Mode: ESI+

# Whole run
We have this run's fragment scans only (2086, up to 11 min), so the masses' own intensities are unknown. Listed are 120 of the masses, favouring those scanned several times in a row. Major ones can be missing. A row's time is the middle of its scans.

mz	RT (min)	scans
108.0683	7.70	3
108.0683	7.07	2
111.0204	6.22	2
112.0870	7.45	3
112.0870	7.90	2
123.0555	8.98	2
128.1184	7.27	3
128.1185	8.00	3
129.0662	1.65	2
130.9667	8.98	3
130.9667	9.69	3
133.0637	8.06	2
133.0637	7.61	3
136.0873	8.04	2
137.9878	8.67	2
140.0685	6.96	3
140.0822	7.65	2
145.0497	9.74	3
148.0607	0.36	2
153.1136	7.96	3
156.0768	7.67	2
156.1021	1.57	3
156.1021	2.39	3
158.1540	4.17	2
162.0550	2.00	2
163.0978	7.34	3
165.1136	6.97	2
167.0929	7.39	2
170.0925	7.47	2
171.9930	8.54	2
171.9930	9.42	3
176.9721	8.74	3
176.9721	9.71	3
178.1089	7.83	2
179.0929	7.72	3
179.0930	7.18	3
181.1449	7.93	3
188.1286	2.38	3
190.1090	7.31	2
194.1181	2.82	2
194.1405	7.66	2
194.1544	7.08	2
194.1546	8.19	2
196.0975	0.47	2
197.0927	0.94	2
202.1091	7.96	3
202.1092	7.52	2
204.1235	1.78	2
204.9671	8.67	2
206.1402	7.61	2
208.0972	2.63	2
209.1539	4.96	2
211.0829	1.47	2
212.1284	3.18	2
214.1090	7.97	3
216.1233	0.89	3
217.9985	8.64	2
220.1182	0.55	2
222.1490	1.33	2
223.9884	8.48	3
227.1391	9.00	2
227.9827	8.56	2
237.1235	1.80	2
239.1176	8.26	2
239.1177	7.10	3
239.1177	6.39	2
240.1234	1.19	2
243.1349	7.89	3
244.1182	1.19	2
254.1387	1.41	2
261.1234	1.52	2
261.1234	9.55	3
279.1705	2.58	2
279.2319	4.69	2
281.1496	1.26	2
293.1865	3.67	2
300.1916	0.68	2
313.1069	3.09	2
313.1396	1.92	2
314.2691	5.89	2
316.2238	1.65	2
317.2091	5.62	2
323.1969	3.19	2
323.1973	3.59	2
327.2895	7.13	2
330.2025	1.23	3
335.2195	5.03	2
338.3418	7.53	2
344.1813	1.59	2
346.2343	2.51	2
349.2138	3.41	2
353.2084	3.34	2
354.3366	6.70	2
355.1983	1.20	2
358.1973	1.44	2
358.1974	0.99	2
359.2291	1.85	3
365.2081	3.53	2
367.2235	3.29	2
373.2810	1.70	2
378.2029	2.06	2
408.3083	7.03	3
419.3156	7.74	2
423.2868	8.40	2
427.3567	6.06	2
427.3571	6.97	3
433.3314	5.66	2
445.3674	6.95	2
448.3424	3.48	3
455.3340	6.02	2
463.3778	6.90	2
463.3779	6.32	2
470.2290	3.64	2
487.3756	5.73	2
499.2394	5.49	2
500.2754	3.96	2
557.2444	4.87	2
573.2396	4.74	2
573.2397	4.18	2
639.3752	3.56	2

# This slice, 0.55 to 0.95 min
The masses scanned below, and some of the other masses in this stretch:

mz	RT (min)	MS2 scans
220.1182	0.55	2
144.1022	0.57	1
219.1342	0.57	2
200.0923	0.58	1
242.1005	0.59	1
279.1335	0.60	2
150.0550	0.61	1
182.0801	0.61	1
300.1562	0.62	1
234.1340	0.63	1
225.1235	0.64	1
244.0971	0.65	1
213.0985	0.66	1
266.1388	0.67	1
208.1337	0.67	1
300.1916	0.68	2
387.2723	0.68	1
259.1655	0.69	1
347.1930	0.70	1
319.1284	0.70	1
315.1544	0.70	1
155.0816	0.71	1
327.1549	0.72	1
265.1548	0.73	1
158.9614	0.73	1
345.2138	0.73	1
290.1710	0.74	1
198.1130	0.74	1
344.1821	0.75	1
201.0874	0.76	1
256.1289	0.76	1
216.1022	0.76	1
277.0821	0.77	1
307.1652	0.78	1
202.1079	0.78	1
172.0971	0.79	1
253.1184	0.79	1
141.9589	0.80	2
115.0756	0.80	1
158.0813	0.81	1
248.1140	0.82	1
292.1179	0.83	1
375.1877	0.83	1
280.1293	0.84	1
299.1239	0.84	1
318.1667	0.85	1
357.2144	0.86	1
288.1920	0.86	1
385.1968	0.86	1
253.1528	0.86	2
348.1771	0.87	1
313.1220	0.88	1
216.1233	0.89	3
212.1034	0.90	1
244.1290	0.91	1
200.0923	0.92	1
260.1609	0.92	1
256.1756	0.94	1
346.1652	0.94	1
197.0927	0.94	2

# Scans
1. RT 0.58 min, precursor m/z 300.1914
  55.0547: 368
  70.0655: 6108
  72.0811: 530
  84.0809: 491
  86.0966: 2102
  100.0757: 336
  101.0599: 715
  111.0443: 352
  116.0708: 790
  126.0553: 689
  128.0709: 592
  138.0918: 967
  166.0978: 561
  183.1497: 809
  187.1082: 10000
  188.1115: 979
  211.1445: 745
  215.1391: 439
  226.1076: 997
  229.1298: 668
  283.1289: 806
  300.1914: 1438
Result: Likely formula C14H25N3O4 ([M+H]+, ion C14H26N3O4+).
Chance of each structure for C14H25N3O4 [M+H]+:
- Ile-Pro-Ala, CCC(C)C(N)C(=O)N1CCCC1C(=O)NC(C)C(=O)O 16%
- Leu-Pro-Ala, CC(C)CC(N)C(=O)N1CCCC1C(=O)NC(C)C(=O)O 11%
- other 73%
Peak formulas, by exact mass:
- 300.1914 = C14H26N3O4+ (precursor)
- 226.1076 = C11H16NO4+ (loss of C3H10N2)
- 215.1391 = C10H19N2O3+ (loss of C4H7NO)
- 211.1445 = C11H19N2O2+ (loss of C3H7NO2)
- 187.1082 = C8H15N2O3+
- 183.1497 = C10H19N2O+
- 166.0978 = C8H12N3O+
- 138.0918 = C8H12NO+
- 128.0709 = C6H10NO2+
- 126.0553 = C6H8NO2+
- 116.0708 = C5H10NO2+
- 101.0599 = C5H9O2+
- 86.0966 = C5H12N+
- 84.0809 = C5H10N+
- 72.0811 = C4H10N+
- 70.0655 = C4H8N+

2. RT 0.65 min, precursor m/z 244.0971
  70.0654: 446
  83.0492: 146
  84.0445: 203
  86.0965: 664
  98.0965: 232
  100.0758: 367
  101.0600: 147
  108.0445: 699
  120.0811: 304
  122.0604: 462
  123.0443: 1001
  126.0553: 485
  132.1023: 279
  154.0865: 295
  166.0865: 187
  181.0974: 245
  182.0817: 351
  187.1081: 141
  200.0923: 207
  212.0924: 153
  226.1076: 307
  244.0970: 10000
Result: Likely formula C14H13NO3 ([M+H]+, ion C14H14NO3+).

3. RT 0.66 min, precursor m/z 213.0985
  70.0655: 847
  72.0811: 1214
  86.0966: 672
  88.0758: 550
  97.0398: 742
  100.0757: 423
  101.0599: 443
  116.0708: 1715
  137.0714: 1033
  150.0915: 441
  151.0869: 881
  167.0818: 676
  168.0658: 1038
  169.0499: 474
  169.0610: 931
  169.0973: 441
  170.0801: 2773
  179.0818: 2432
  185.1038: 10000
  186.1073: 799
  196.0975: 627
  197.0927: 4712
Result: Likely formula C8H12N4O3 ([M+H]+, ion C8H13N4O3+).
Chance of each structure for C8H12N4O3 [M+H]+:
- CN(C=O)c1c(N)n(C)c(=O)n(C)c1=O 48%
- other 52%
Peak formulas, by exact mass:
- 185.1038 = C7H13N4O2+ (loss of CO)
- 170.0801 = C6H10N4O2+•
- 169.0610 = C7H9N2O3+ (loss of CH4N2)
- 137.0714 = C7H9N2O+ (loss of CH4N2O2)
- 116.0708 = C5H10NO2+ (loss of C3H3N3O)
- 101.0599 = C5H9O2+
- 100.0757 = C5H10NO+
- 97.0398 = C4H5N2O+
- 88.0758 = C4H10NO+
- 86.0966 = C5H12N+
- 72.0811 = C4H10N+
- 70.0655 = C4H8N+

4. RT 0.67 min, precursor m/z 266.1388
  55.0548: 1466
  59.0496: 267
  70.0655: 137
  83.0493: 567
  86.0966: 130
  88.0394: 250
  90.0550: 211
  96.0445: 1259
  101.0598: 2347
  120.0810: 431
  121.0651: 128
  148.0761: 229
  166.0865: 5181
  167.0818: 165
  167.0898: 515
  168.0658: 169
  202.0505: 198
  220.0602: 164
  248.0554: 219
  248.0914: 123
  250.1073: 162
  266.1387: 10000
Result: Best ion formula, uncertain: C14H20NO4+.
Peak formulas, by exact mass:
- 266.1387 = C14H20NO4+ (precursor)
- 166.0865 = C9H12NO2+
- 148.0761 = C9H10NO+
- 120.0810 = C8H10N+
- 101.0598 = C5H9O2+
- 96.0445 = C5H6NO+
- 90.0550 = C3H8NO2+
- 88.0394 = C3H6NO2+
- 83.0493 = C5H7O+
- 59.0496 = C3H7O+
- 55.0548 = C4H7+

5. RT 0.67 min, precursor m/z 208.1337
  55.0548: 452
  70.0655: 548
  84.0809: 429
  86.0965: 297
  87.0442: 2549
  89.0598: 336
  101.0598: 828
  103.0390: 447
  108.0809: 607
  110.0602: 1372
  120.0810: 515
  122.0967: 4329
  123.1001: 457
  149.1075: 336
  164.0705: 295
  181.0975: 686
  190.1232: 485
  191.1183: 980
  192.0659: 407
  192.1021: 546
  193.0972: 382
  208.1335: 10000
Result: Best ion formula, uncertain: C12H18NO2+.
Peak formulas, by exact mass:
- 208.1335 = C12H18NO2+ (precursor)
- 192.1021 = C11H14NO2+ (loss of CH4)
- 190.1232 = C12H16NO+ (loss of H2O)
- 164.0705 = C9H10NO2+ (loss of C3H8)
- 122.0967 = C8H12N+ (loss of C4H6O2)
- 120.0810 = C8H10N+ (loss of C4H8O2)
- 110.0602 = C6H8NO+ (loss of C6H10O)
- 108.0809 = C7H10N+
- 101.0598 = C5H9O2+
- 87.0442 = C4H7O2+
- 86.0965 = C5H12N+
- 84.0809 = C5H10N+
- 70.0655 = C4H8N+
- 55.0548 = C4H7+

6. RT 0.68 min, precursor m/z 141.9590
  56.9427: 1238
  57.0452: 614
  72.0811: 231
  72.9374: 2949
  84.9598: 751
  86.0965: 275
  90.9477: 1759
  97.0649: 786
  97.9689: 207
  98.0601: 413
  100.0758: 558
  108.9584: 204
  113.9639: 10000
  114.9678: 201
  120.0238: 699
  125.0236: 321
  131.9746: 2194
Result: Likely inorganic or metal-containing ion.

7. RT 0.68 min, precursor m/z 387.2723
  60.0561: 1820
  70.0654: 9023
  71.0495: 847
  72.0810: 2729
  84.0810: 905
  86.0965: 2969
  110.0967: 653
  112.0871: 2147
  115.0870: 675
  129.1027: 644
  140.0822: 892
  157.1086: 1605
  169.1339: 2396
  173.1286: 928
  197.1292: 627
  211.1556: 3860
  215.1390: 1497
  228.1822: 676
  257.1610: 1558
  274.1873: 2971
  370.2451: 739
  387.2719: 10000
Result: Likely formula C17H34N6O4 ([M+H]+, ion C17H35N6O4+). Class: Polypeptides.
Chance of each structure for C17H34N6O4 [M+H]+:
- Arg-Val-Ile, CCC(C)C(NC(=O)C(NC(=O)C(N)CCCN=C(N)N)C(C)C)C(=O)O 17%
- Arg-Val-Leu, CC(C)CC(NC(=O)C(NC(=O)C(N)CCCN=C(N)N)C(C)C)C(=O)O 9%
- other 74%
Peak formulas, by exact mass:
- 387.2719 = C17H35N6O4+ (precursor)
- 370.2451 = C17H32N5O4+ (loss of NH3)
- 274.1873 = C11H24N5O3+
- 257.1610 = C11H21N4O3+
- 228.1822 = C10H22N5O+
- 215.1390 = C10H19N2O3+
- 211.1556 = C10H19N4O+
- 197.1292 = C10H17N2O2+
- 173.1286 = C8H17N2O2+
- 169.1339 = C9H17N2O+
- 157.1086 = C6H13N4O+
- 140.0822 = C6H10N3O+
- 129.1027 = C6H13N2O+
- 115.0870 = C5H11N2O+
- 112.0871 = C5H10N3+
- 110.0967 = C7H12N+
- 86.0965 = C5H12N+
- 84.0810 = C5H10N+
- 72.0810 = C4H10N+
- 71.0495 = C4H7O+
- 70.0654 = C4H8N+

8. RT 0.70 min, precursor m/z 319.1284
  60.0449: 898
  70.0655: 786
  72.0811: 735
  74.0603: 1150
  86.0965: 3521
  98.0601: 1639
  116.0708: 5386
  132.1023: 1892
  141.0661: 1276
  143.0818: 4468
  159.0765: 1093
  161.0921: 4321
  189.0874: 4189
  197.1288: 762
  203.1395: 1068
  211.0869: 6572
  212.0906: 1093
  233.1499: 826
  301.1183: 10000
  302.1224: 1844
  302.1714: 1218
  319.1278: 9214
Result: Likely formula C16H18N2O5 ([M+H]+, ion C16H19N2O5+). This scan alone may not settle the call.
Chance of each structure for C16H18N2O5 [M+H]+:
- 1-(9H-pyrido[3,4-b]indol-1-yl)pentane-1,2,3,4,5-pentol, OCC(O)C(O)C(O)C(O)c1nccc2c1[nH]c1ccccc12 (in silico) 8%
- OCc1cc2c([nH]c3ccccc32)c(C(O)C(O)C(O)CO)n1 4%
- 1-(1H-perimidin-2-yl)pentane-1,2,3,4,5-pentol, OCC(O)C(O)C(O)C(O)C1=Nc2cccc3cccc(c23)N1 3%
- other 85%
Peak formulas, by exact mass:
- 319.1278 = C16H19N2O5+ (precursor)
- 301.1183 = C16H17N2O4+ (loss of H2O)
- 211.0869 = C13H11N2O+
- 189.0874 = C7H13N2O4+
- 161.0921 = C6H13N2O3+
- 159.0765 = C6H11N2O3+
- 143.0818 = C6H11N2O2+
- 141.0661 = C6H9N2O2+
- 132.1023 = C6H14NO2+
- 116.0708 = C5H10NO2+
- 98.0601 = C5H8NO+
- 86.0965 = C5H12N+
- 74.0603 = C3H8NO+
- 72.0811 = C4H10N+
- 70.0655 = C4H8N+
- 60.0449 = C2H6NO+

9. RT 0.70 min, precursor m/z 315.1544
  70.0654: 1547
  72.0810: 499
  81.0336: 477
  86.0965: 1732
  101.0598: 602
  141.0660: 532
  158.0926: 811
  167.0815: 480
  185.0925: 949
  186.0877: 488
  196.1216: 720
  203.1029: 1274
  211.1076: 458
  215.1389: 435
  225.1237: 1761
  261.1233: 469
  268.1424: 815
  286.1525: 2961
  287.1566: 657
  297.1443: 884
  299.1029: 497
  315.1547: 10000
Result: Best ion formula, uncertain: C14H23N2O6+.
Peak formulas, by exact mass:
- 315.1547 = C14H23N2O6+ (precursor)
- 297.1443 = C14H21N2O5+ (loss of H2O)
- 286.1525 = C13H22N2O5+•
- 268.1424 = C13H20N2O4+•
- 261.1233 = C14H17N2O3+ (loss of 3 H2O)
- 225.1237 = C11H17N2O3+ (loss of C3H6O3)
- 215.1389 = C10H19N2O3+
- 211.1076 = C10H15N2O3+
- 203.1029 = C8H15N2O4+
- 196.1216 = C10H16N2O2+•
- 185.0925 = C8H13N2O3+
- 167.0815 = C8H11N2O2+
- 141.0660 = C6H9N2O2+
- 101.0598 = C5H9O2+
- 86.0965 = C5H12N+
- 81.0336 = C5H5O+
- 72.0810 = C4H10N+
- 70.0654 = C4H8N+

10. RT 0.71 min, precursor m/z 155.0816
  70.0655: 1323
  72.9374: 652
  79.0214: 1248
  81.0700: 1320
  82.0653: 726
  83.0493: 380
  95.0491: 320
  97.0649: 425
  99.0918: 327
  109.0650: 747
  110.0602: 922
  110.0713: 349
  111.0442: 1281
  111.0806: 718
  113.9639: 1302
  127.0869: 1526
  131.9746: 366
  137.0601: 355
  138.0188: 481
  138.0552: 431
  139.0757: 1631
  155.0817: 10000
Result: Ion formula C7H11N2O2+; adduct and structure open.
Peak formulas, by exact mass:
- 155.0817 = C7H11N2O2+ (precursor)
- 138.0552 = C7H8NO2+ (loss of NH3)
- 127.0869 = C6H11N2O+ (loss of CO)
- 111.0442 = C6H7O2+ (loss of CH4N2)
- 110.0602 = C6H8NO+ (loss of CH3NO)
- 99.0918 = C5H11N2+ (loss of C2O2)
- 97.0649 = C6H9O+ (loss of CH2N2O)
- 95.0491 = C6H7O+ (loss of CH4N2O)
- 83.0493 = C5H7O+ (loss of C2H4N2O)
- 82.0653 = C5H8N+ (loss of C2H3NO2)
- 81.0700 = C6H9+ (loss of CH2N2O2)
- 70.0655 = C4H8N+ (loss of C3H3NO2)

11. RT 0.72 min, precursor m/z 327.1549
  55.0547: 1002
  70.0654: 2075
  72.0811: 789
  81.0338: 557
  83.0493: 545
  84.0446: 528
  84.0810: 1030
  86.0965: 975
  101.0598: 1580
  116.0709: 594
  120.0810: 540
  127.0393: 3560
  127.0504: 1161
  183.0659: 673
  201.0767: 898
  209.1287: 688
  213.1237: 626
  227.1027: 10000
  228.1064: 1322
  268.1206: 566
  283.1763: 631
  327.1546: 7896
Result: Best ion formula, uncertain: C15H23N2O6+.
Peak formulas, by exact mass:
- 327.1546 = C15H23N2O6+ (precursor)
- 227.1027 = C10H15N2O4+
- 213.1237 = C10H17N2O3+
- 209.1287 = C11H17N2O2+
- 201.0767 = C9H13O5+
- 183.0659 = C9H11O4+
- 127.0504 = C5H7N2O2+
- 127.0393 = C6H7O3+
- 120.0810 = C8H10N+
- 116.0709 = C5H10NO2+
- 101.0598 = C5H9O2+
- 86.0965 = C5H12N+
- 84.0810 = C5H10N+
- 84.0446 = C4H6NO+
- 83.0493 = C5H7O+
- 81.0338 = C5H5O+
- 72.0811 = C4H10N+
- 70.0654 = C4H8N+
- 55.0547 = C4H7+

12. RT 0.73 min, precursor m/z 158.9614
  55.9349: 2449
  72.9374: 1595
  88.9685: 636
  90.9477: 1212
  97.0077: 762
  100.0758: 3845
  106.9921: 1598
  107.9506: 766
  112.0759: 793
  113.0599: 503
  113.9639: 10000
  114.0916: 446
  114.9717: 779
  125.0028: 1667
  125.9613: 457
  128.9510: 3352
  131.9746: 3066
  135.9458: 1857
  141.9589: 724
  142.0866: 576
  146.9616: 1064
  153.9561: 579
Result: Likely salt cluster ion.

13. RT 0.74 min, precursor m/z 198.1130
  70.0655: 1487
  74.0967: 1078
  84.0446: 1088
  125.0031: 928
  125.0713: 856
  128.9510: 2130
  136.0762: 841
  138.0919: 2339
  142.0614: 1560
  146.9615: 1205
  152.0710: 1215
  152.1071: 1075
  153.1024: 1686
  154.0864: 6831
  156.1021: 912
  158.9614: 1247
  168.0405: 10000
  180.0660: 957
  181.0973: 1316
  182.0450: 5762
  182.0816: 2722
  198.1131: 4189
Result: Best ion formula, uncertain: C10H16NO3+. The call may need more than this one scan.

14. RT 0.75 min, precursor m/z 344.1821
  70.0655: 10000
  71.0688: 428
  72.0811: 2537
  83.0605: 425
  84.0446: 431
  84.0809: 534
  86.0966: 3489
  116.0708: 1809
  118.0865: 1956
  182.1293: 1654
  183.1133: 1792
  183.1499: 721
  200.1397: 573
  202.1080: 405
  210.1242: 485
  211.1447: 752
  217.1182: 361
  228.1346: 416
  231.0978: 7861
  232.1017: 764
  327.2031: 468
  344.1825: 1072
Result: Likely formula C15H25N3O6 ([M+H]+, ion C15H26N3O6+). Class: Polypeptides.
Chance of each structure for C15H25N3O6 [M+H]+:
- Ile-Asp-Pro, CCC(C)C(N)C(=O)NC(CC(=O)O)C(=O)N1CCCC1C(=O)O 49%
- Leu-Asp-Pro, CC(C)CC(N)C(=O)NC(CC(=O)O)C(=O)N1CCCC1C(=O)O 11%
- other 40%
Peak formulas, by exact mass:
- 344.1825 = C15H26N3O6+ (precursor)
- 231.0978 = C9H15N2O5+
- 228.1346 = C10H18N3O3+
- 211.1447 = C11H19N2O2+
- 210.1242 = C10H16N3O2+
- 202.1080 = C9H16NO4+
- 200.1397 = C9H18N3O2+
- 183.1499 = C10H19N2O+
- 183.1133 = C9H15N2O2+
- 182.1293 = C9H16N3O+
- 118.0865 = C5H12NO2+
- 116.0708 = C5H10NO2+
- 86.0966 = C5H12N+
- 84.0809 = C5H10N+
- 84.0446 = C4H6NO+
- 83.0605 = C4H7N2+
- 72.0811 = C4H10N+
- 70.0655 = C4H8N+

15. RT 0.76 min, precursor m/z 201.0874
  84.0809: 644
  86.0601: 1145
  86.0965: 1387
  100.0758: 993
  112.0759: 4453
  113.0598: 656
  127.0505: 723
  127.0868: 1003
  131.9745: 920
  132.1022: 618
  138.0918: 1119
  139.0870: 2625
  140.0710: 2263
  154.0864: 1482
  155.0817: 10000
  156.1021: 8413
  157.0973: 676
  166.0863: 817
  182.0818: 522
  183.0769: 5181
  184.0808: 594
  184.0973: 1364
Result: Likely formula C8H12N2O4 ([M+H]+, ion C8H13N2O4+).
Peak formulas, by exact mass:
- 183.0769 = C8H11N2O3+ (loss of H2O)
- 157.0973 = C7H13N2O2+ (loss of CO2)
- 155.0817 = C7H11N2O2+ (loss of CH2O2)
- 140.0710 = C7H10NO2+ (loss of CH3NO2)
- 139.0870 = C7H11N2O+ (loss of CH2O3)
- 127.0868 = C6H11N2O+ (loss of C2H2O3)
- 127.0505 = C5H7N2O2+ (loss of C3H6O2)
- 113.0598 = C6H9O2+ (loss of C2H4N2O2)
- 112.0759 = C6H10NO+ (loss of C2H3NO3)
- 100.0758 = C5H10NO+
- 86.0965 = C5H12N+
- 86.0601 = C4H8NO+
- 84.0809 = C5H10N+

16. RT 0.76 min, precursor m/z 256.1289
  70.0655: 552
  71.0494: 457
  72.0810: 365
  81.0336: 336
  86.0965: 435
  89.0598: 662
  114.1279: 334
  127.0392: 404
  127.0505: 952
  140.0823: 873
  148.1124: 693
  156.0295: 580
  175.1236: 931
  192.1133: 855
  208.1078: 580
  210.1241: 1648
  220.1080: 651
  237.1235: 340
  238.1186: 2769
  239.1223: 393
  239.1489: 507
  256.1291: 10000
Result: Best ion formula, uncertain: C11H18N3O4+.
Peak formulas, by exact mass:
- 256.1291 = C11H18N3O4+ (precursor)
- 238.1186 = C11H16N3O3+ (loss of H2O)
- 220.1080 = C11H14N3O2+ (loss of 2 H2O)
- 210.1241 = C10H16N3O2+ (loss of CH2O2)
- 208.1078 = C10H14N3O2+ (loss of CH4O2)
- 192.1133 = C10H14N3O+ (loss of CH2O2 + H2O)
- 156.0295 = C6H6NO4+
- 148.1124 = C10H14N+
- 140.0823 = C6H10N3O+
- 127.0505 = C5H7N2O2+
- 127.0392 = C6H7O3+
- 114.1279 = C7H16N+
- 89.0598 = C4H9O2+
- 86.0965 = C5H12N+
- 81.0336 = C5H5O+
- 72.0810 = C4H10N+
- 71.0494 = C4H7O+
- 70.0655 = C4H8N+

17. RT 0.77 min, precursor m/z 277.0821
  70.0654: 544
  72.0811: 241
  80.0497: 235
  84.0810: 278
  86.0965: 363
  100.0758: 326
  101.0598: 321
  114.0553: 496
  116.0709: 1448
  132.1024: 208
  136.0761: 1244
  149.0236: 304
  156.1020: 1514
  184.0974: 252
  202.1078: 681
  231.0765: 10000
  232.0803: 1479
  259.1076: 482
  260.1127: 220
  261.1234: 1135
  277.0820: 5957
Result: Formula C13H12N2O5 ([M+H]+), rings plus double bonds: 9. No structure assigned.
Peak formulas, by exact mass:
- 277.0820 = C13H13N2O5+ (precursor)
- 231.0765 = C12H11N2O3+ (loss of CH2O2)
- 136.0761 = C8H10NO+
- 114.0553 = C5H8NO2+
- 70.0654 = C4H8N+

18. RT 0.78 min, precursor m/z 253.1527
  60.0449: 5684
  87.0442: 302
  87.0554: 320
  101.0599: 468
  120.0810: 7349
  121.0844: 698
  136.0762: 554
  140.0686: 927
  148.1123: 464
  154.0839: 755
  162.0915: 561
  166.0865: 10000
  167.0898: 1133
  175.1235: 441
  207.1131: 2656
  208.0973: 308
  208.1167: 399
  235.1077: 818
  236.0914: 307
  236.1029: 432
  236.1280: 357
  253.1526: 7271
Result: Likely formula C11H22N2O3 ([M+Na]+, ion C11H22N2NaO3+). Class: Carboxylic acids and derivatives.
Chance of each structure for C11H22N2O3 [M+Na]+:
- ValylIsoleucine, CCC(C)C(NC(=O)C(N)C(C)C)C(=O)O 5%
- Valylleucine, CC(C)CC(NC(=O)C(N)C(C)C)C(=O)O 4%
- H-Ile-Val-OH, CCC(C)C(N)C(=O)NC(C(=O)O)C(C)C 3%
- Leucylvaline, CC(C)CC(N)C(=O)NC(C(=O)O)C(C)C 3%
- other 85%
Peak formulas, by exact mass:
- 253.1526 = C11H22N2NaO3+ (precursor)
- 175.1235 = C11H15N2+
- 166.0865 = C9H12NO2+
- 162.0915 = C10H12NO+
- 154.0839 = C6H13NNaO2+ (loss of C5H9NO)
- 148.1123 = C10H14N+
- 140.0686 = C5H11NNaO2+
- 136.0762 = C8H10NO+
- 120.0810 = C8H10N+
- 101.0599 = C5H9O2+
- 60.0449 = C2H6NO+

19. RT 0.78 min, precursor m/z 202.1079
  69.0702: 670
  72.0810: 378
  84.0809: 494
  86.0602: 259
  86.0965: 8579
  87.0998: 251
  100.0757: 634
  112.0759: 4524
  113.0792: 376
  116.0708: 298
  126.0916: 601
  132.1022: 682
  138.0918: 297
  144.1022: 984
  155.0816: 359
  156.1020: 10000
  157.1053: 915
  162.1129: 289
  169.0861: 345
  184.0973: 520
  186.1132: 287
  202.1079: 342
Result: Ion formula C9H16NO4+; adduct and structure open. Class: Carboxylic acids and derivatives.
Peak formulas, by exact mass:
- 202.1079 = C9H16NO4+ (precursor)
- 184.0973 = C9H14NO3+ (loss of H2O)
- 156.1020 = C8H14NO2+ (loss of CH2O2)
- 144.1022 = C7H14NO2+ (loss of C2H2O2)
- 132.1022 = C6H14NO2+ (loss of C3H2O2)
- 126.0916 = C7H12NO+ (loss of C2H4O3)
- 112.0759 = C6H10NO+ (loss of C3H6O3)
- 100.0757 = C5H10NO+
- 86.0965 = C5H12N+
- 84.0809 = C5H10N+
- 69.0702 = C5H9+

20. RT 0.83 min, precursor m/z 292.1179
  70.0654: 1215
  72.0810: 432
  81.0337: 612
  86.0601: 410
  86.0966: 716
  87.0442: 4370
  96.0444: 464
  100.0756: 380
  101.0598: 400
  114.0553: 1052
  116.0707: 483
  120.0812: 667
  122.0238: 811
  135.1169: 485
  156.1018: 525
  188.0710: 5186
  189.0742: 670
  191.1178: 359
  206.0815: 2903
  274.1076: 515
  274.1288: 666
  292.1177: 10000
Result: Best ion formula, uncertain: C15H18NO5+.
Peak formulas, by exact mass:
- 292.1177 = C15H18NO5+ (precursor)
- 274.1076 = C15H16NO4+ (loss of H2O)
- 206.0815 = C11H12NO3+ (loss of C4H6O2)
- 188.0710 = C11H10NO2+
- 156.1018 = C8H14NO2+
- 135.1169 = C10H15+
- 122.0238 = C6H4NO2+
- 120.0812 = C8H10N+
- 116.0707 = C5H10NO2+
- 114.0553 = C5H8NO2+
- 101.0598 = C5H9O2+
- 100.0756 = C5H10NO+
- 96.0444 = C5H6NO+
- 87.0442 = C4H7O2+
- 86.0966 = C5H12N+
- 86.0601 = C4H8NO+
- 81.0337 = C5H5O+
- 72.0810 = C4H10N+
- 70.0654 = C4H8N+

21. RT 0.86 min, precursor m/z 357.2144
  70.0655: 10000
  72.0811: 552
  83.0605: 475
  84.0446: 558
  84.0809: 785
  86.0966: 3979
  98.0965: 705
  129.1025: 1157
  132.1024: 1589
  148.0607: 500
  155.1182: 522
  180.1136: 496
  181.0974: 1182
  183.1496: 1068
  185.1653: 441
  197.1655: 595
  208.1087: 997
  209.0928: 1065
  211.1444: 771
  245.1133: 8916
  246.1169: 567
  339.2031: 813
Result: Likely formula C16H28N4O5 ([M+H]+, ion C16H29N4O5+).
Peak formulas, by exact mass:
- 339.2031 = C16H27N4O4+ (loss of H2O)
- 245.1133 = C10H17N2O5+
- 211.1444 = C11H19N2O2+
- 209.0928 = C10H13N2O3+
- 208.1087 = C10H14N3O2+
- 197.1655 = C11H21N2O+
- 185.1653 = C10H21N2O+
- 183.1496 = C10H19N2O+
- 181.0974 = C9H13N2O2+
- 180.1136 = C9H14N3O+
- 155.1182 = C8H15N2O+
- 148.0607 = C5H10NO4+
- 132.1024 = C6H14NO2+
- 129.1025 = C6H13N2O+
- 98.0965 = C6H12N+
- 86.0966 = C5H12N+
- 84.0809 = C5H10N+
- 84.0446 = C4H6NO+
- 83.0605 = C4H7N2+
- 72.0811 = C4H10N+
- 70.0655 = C4H8N+

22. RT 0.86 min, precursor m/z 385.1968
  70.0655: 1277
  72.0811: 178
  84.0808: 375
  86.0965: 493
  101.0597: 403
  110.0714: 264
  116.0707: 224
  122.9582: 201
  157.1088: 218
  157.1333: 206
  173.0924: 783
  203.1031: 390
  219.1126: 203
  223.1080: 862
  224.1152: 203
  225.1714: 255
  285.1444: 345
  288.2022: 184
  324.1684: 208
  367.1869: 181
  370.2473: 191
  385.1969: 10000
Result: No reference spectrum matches. Candidate ion formulas, none certain: C18H29N2O7+ 0.83. The first would be C18H28N2O7 as [M+H]+. Assuming C18H29N2O7+: peaks explained: 367.1869 C18H27N2O6+, 285.1444 C13H21N2O5+, 223.1080 C11H15N2O3+, 219.1126 C12H15N2O2+, 203.1031 C8H15N2O4+, 173.0924 C7H13N2O3+, 157.1333 C8H17N2O+, 116.0707 C5H10NO2+, 101.0597 C5H9O2+, 86.0965 C5H12N+, 84.0808 C5H10N+, 72.0811 C4H10N+, 70.0655 C4H8N+. Losses from the precursor: H2O to 367.1869.

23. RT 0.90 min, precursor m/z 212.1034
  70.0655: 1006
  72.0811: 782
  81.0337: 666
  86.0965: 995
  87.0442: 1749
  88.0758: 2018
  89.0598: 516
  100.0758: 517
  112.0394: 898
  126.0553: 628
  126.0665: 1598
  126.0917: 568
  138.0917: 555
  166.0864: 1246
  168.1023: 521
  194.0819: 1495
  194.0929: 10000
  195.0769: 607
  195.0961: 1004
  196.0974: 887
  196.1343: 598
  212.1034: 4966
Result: Likely formula C9H13N3O3 ([M+H]+, ion C9H14N3O3+).
Peak formulas, by exact mass:
- 212.1034 = C9H14N3O3+ (precursor)
- 195.0769 = C9H11N2O3+ (loss of NH3)
- 194.0929 = C9H12N3O2+ (loss of H2O)
- 138.0917 = C8H12NO+ (loss of CH2N2O2)
- 126.0917 = C7H12NO+ (loss of C2H2N2O2)
- 126.0665 = C5H8N3O+ (loss of C4H6O2)
- 126.0553 = C6H8NO2+ (loss of C3H6N2O)
- 112.0394 = C5H6NO2+
- 100.0758 = C5H10NO+
- 89.0598 = C4H9O2+
- 88.0758 = C4H10NO+
- 87.0442 = C4H7O2+
- 86.0965 = C5H12N+
- 81.0337 = C5H5O+
- 72.0811 = C4H10N+
- 70.0655 = C4H8N+

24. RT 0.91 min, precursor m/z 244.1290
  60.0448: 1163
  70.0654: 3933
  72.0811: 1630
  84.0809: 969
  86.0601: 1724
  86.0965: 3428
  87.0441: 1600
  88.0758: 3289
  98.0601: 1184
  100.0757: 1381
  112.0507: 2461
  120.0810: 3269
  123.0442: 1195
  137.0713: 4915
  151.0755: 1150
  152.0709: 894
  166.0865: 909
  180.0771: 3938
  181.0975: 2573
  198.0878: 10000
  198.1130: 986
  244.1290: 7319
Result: Best ion formula, uncertain: C10H18N3O4+.
Peak formulas, by exact mass:
- 244.1290 = C10H18N3O4+ (precursor)
- 198.0878 = C8H12N3O3+ (loss of C2H6O)
- 181.0975 = C9H13N2O2+ (loss of CH5NO2)
- 180.0771 = C8H10N3O2+
- 166.0865 = C9H12NO2+ (loss of CH6N2O2)
- 152.0709 = C8H10NO2+ (loss of C2H8N2O2)
- 151.0755 = C9H11O2+ (loss of CH7N3O2)
- 137.0713 = C7H9N2O+
- 123.0442 = C7H7O2+
- 120.0810 = C8H10N+
- 112.0507 = C4H6N3O+
- 100.0757 = C5H10NO+
- 98.0601 = C5H8NO+
- 88.0758 = C4H10NO+
- 87.0441 = C4H7O2+
- 86.0965 = C5H12N+
- 86.0601 = C4H8NO+
- 84.0809 = C5H10N+
- 72.0811 = C4H10N+
- 70.0654 = C4H8N+
- 60.0448 = C2H6NO+

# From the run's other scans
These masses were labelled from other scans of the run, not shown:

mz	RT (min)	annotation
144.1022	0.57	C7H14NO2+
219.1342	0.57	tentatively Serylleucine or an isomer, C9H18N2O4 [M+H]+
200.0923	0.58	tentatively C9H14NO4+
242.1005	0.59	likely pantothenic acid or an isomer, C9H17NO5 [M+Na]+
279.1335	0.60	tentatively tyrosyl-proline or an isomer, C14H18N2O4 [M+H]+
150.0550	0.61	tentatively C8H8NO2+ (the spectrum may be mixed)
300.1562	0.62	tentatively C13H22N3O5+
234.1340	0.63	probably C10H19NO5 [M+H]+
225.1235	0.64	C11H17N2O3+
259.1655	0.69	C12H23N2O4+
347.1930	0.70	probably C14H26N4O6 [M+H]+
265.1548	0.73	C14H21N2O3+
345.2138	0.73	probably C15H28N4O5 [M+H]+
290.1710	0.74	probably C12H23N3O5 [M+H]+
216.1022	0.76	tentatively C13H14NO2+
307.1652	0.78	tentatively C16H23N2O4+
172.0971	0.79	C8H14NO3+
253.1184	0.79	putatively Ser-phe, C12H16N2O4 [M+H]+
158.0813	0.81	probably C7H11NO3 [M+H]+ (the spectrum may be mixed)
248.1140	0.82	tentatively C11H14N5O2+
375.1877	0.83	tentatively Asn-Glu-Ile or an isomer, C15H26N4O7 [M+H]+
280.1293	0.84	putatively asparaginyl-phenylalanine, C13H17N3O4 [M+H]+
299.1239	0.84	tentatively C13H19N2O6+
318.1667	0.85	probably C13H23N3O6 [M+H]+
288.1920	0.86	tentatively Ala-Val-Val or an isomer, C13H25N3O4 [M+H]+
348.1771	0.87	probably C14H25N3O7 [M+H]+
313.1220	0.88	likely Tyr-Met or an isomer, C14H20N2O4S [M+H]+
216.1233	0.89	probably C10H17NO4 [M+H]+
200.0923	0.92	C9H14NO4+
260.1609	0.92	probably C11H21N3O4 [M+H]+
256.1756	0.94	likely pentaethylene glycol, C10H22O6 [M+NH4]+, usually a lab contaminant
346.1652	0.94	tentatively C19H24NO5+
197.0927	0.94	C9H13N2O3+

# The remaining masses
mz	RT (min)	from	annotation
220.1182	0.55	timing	probably [M+H]+ of the molecule that gives 242.1005 (likely pantothenic acid or an isomer)
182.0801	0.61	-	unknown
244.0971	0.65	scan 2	probably C14H13NO3 [M+H]+
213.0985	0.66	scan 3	probably C8H12N4O3 [M+H]+
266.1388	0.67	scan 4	tentatively C14H20NO4+
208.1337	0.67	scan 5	tentatively C12H18NO2+
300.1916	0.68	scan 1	probably C14H25N3O4 [M+H]+
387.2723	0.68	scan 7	probably C17H34N6O4 [M+H]+
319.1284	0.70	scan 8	probably C16H18N2O5 [M+H]+
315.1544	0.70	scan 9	tentatively C14H23N2O6+
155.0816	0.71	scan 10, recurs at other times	C7H11N2O2+ (perhaps background, or a peak's tail)
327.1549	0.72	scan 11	tentatively C15H23N2O6+
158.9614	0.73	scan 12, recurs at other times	probably a salt cluster ion (perhaps background, or a peak's tail)
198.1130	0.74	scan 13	tentatively C10H16NO3+
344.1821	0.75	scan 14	probably C15H25N3O6 [M+H]+
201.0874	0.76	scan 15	probably C8H12N2O4 [M+H]+
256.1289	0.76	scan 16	tentatively C11H18N3O4+
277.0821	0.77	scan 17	probably C13H12N2O5 [M+H]+
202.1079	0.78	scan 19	C9H16NO4+
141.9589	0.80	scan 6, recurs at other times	probably an inorganic or metal-containing ion (perhaps background, or a peak's tail)
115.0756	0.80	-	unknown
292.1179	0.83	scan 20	tentatively C15H18NO5+
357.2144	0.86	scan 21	probably C16H28N4O5 [M+H]+
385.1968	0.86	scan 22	unknown
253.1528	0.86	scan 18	probably C11H22N2O3 [M+Na]+
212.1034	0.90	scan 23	probably C9H13N3O3 [M+H]+
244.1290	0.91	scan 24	tentatively C10H18N3O4+

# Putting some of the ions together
- At 0.59 min, 2 masses probably come from one molecule, likely pantothenic acid or an isomer (C9H17NO5): 242.1005 [M+Na]+ and 220.1182 [M+H]+.